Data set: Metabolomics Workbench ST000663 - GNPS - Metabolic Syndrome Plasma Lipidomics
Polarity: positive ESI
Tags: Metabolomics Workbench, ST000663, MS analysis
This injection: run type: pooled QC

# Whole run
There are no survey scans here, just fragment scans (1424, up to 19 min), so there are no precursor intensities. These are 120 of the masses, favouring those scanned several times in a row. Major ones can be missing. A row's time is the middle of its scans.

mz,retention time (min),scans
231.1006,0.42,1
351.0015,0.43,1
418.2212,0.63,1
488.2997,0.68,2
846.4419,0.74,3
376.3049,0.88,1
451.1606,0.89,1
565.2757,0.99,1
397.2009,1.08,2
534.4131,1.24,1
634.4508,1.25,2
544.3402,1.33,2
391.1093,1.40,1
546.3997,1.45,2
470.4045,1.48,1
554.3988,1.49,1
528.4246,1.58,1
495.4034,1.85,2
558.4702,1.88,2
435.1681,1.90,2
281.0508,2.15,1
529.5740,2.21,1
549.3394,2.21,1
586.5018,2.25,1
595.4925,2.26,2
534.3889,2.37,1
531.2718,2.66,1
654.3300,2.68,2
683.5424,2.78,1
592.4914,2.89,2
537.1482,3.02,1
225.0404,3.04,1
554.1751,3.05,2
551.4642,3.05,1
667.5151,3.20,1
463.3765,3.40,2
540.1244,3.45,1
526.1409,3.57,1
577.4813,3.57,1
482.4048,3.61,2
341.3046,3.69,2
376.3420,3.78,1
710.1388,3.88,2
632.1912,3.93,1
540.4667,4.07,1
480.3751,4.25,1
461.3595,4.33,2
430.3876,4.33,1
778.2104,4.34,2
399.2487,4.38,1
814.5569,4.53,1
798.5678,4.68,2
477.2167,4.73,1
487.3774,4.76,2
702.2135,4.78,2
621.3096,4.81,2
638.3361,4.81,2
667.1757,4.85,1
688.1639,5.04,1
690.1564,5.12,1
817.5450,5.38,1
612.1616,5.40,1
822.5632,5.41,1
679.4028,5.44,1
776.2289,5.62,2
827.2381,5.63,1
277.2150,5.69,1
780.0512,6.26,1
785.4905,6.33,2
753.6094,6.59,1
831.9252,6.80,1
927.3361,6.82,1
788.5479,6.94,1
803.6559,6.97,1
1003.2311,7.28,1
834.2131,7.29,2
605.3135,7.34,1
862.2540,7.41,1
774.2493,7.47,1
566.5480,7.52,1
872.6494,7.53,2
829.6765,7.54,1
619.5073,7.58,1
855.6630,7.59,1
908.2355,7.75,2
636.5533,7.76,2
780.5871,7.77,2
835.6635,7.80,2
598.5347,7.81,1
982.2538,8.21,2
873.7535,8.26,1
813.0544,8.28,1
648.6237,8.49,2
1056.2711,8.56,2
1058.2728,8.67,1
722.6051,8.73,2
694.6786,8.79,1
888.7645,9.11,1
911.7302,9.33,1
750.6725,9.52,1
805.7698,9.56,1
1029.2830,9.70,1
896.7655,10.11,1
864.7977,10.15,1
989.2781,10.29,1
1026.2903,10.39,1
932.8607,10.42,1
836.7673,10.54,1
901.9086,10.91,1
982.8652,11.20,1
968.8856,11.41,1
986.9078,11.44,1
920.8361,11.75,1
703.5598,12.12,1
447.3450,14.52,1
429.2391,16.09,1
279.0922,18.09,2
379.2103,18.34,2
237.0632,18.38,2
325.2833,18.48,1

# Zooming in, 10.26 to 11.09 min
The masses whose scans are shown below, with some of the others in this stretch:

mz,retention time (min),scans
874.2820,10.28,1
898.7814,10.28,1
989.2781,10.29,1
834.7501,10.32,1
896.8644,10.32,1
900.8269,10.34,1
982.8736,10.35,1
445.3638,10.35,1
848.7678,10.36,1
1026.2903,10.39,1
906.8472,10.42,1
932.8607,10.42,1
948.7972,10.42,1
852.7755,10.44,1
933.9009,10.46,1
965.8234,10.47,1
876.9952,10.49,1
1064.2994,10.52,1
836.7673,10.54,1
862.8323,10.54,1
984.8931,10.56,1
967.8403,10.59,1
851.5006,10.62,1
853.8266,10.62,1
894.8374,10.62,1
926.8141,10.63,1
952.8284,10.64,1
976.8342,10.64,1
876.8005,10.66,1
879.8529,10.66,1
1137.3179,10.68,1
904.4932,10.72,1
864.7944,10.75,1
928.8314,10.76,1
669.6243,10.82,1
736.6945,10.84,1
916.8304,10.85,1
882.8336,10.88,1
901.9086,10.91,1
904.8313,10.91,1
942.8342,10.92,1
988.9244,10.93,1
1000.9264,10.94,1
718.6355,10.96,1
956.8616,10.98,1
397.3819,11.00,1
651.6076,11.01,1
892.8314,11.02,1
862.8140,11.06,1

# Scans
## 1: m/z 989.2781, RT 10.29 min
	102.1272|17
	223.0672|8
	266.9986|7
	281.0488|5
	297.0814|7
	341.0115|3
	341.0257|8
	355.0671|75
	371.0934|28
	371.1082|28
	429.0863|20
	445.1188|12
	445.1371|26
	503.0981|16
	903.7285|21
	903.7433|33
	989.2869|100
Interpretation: Reads as siloxane background ion. A better scan would help confirm this.

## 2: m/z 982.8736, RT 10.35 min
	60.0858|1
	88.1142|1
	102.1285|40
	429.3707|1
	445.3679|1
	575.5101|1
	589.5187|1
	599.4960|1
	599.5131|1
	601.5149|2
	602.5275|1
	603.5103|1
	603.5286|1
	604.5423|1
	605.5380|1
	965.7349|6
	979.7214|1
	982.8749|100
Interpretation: Best ion formula, uncertain: C63H116NO6+. A better scan would help confirm this.

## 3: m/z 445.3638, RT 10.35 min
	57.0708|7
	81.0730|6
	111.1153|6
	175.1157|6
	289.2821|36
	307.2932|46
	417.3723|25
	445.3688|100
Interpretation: Best ion formula, uncertain: C29H49O3+. A better scan would help confirm this.

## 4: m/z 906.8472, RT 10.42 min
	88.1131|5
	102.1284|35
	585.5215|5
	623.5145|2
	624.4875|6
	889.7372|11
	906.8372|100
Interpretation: Best ion formula, uncertain: C57H112NO6+.

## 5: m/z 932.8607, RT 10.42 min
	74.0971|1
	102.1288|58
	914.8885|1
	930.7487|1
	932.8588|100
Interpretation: Composition C59H114NO6+; not identified further. A better scan would help confirm this.

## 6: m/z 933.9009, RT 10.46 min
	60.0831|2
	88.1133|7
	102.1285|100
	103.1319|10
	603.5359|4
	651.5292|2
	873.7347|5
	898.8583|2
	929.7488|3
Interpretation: By mass alone: 102.1285 C6H16N+, 88.1133 C5H14N+. No formula scored well. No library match.

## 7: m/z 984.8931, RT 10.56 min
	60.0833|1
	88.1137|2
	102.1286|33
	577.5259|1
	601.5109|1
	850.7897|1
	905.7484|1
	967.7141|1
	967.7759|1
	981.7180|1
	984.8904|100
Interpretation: Best ion formula, uncertain: C63H118NO6+.

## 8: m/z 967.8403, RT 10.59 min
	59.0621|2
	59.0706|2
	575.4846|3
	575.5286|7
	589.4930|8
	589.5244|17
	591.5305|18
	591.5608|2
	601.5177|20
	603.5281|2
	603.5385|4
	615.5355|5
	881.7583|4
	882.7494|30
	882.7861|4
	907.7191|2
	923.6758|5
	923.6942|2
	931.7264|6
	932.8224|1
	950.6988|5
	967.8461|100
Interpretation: Best ion formula, uncertain: C61H111N2O6+. Another ion of the same compound would help confirm this.
Peak assignments:
  m/z 589.4930 C36H65N2O4+
  m/z 591.5305 C33H71N2O6+
  m/z 591.5608 C41H71N2+
  m/z 603.5281 C34H71N2O6+
  m/z 881.7583 C57H101O6+ loss of C4H10N2
  m/z 882.7494 C56H100NO6+ loss of C5H11N
  m/z 882.7861 C57H104NO5+ loss of C4H7NO
  m/z 967.8461 C61H111N2O6+ precursor

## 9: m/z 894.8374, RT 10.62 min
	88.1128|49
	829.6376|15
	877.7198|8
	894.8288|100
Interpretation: Best ion formula, uncertain: C56H110NO6+. The selected precursor is its M+2 isotope peak.

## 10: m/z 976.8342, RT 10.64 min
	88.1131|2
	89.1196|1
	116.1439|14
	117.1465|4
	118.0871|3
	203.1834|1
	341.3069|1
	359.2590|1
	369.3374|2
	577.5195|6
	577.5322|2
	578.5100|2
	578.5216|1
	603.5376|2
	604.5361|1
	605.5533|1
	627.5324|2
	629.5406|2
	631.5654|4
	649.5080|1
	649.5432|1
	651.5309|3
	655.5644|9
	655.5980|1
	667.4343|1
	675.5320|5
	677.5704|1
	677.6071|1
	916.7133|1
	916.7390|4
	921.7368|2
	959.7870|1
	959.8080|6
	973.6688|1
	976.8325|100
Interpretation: Best ion formula, uncertain: C63H110NO6+.
Peak assignments:
  m/z 341.3069 C21H41O3+
  m/z 359.2590 C23H35O3+
  m/z 369.3374 C23H45O3+
  m/z 577.5195 C37H69O4+
  m/z 577.5322 C41H69O+
  m/z 578.5100 C40H66O2+•
  m/z 603.5376 C39H71O4+
  m/z 605.5533 C39H73O4+
  m/z 627.5324 C41H71O4+
  m/z 629.5406 C40H71NO4+•
  m/z 631.5654 C41H75O4+
  m/z 649.5432 C40H73O6+
  m/z 651.5309 C43H71O4+
  m/z 655.5644 C43H75O4+
  m/z 675.5320 C45H71O4+
  m/z 677.5704 C42H77O6+
  m/z 677.6071 C43H81O5+
  m/z 959.8080 C63H107O6+ loss of NH3
  m/z 976.8325 C63H110NO6+ precursor

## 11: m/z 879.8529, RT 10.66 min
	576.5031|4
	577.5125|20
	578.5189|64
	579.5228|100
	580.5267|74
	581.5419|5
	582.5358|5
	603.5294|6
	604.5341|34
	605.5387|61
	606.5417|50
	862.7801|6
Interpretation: Best ion formula, uncertain: C56H112NO5+. The selected precursor is its M+1 isotope peak.

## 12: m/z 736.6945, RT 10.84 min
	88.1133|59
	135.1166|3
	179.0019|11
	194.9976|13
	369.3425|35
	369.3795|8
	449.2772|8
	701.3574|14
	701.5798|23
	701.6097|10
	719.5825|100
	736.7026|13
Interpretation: Best ion formula, uncertain: C50H90NO2+. A better scan would help confirm this.

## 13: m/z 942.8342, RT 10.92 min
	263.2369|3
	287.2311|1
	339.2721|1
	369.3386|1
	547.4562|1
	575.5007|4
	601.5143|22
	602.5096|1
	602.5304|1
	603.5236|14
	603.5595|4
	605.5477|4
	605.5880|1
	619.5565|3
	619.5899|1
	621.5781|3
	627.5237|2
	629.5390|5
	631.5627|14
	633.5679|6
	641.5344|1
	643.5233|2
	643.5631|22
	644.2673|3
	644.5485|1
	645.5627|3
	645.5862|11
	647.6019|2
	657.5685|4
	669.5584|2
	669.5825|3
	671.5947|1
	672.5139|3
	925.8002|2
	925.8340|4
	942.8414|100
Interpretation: Best ion formula, uncertain: C60H110NO6+. The selected precursor is its M+2 isotope peak.

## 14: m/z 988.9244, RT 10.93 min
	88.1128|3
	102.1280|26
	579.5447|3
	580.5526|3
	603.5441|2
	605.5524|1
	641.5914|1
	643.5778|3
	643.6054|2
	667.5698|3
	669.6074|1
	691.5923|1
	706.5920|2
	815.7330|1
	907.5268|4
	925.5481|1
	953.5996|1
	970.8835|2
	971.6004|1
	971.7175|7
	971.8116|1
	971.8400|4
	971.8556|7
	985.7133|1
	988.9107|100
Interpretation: Composition C63H122NO6+; not identified further.

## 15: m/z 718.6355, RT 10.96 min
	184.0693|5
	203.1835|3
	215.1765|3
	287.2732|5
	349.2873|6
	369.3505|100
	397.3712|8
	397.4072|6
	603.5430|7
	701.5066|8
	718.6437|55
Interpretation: Best ion formula, uncertain: C49H82NO2+. The selected precursor is its M+2 isotope peak.

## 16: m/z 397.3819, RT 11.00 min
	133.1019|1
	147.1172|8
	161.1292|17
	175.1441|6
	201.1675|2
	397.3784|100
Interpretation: By mass alone: 147.1172 C11H15+, 133.1019 C10H13+. No formula scored well. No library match.

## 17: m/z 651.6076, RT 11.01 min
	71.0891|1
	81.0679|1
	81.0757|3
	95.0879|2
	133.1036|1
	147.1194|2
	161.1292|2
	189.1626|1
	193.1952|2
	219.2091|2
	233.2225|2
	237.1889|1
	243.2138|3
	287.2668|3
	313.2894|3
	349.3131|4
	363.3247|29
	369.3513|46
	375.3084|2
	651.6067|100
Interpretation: Probably CE 18:1, C45H78O2, as [M+H]+. A better scan would help confirm this.
Peak assignments:
  m/z 313.2894 C23H37+
  m/z 363.3247 C24H43O2+
  m/z 369.3513 C27H45+
  m/z 651.6067 C45H79O2+ precursor

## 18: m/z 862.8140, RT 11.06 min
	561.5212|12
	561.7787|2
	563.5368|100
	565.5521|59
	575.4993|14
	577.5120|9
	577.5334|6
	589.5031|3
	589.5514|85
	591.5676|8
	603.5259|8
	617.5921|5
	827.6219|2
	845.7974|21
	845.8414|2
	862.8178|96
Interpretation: Best ion formula, uncertain: C55H108NO5+.
Peak assignments:
  m/z 561.5212 C37H69O3+
  m/z 563.5368 C37H71O3+
  m/z 565.5521 C37H73O3+
  m/z 591.5676 C39H75O3+
  m/z 845.7974 C55H105O5+ loss of NH3
  m/z 862.8178 C55H108NO5+ precursor

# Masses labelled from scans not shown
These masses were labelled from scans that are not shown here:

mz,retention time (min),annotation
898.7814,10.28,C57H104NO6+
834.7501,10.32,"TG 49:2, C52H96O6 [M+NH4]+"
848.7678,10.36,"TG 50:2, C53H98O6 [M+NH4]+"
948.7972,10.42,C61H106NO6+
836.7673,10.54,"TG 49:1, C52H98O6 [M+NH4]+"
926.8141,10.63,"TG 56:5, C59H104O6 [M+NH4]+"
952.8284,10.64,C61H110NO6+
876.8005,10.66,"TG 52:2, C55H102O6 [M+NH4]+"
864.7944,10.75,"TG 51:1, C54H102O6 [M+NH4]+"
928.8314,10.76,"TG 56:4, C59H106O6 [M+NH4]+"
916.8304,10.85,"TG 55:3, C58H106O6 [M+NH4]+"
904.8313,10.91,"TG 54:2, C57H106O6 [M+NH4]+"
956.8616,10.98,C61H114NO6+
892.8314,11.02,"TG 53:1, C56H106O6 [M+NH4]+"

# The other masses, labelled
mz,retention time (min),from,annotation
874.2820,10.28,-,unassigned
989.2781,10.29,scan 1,probably a siloxane background ion
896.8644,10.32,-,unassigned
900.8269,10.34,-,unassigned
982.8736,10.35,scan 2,tentatively C63H116NO6+
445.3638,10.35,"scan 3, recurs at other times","tentatively C29H49O3+ (perhaps background, or a peak's tail)"
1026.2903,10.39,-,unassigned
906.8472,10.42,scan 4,tentatively C57H112NO6+
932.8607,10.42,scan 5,probably C59H114NO6+
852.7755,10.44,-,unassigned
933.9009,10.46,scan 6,unassigned
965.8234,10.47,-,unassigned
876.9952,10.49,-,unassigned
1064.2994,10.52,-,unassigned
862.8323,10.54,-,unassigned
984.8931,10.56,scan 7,tentatively C63H118NO6+
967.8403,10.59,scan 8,tentatively C61H111N2O6+
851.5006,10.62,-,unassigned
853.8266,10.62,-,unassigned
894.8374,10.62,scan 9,perhaps an isotope peak of C56H110NO6+
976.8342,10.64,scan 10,tentatively C63H110NO6+
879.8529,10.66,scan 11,perhaps an isotope peak of C56H112NO5+
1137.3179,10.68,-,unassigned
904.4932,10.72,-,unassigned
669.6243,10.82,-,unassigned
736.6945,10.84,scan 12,tentatively C50H90NO2+
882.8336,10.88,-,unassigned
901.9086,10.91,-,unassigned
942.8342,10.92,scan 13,perhaps an isotope peak of C60H110NO6+
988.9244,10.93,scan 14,probably C63H122NO6+
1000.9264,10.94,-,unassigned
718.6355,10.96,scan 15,perhaps an isotope peak of C49H82NO2+
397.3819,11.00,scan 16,unassigned
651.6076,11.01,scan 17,"likely CE 18:1, C45H78O2 [M+H]+"
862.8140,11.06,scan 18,tentatively C55H108NO5+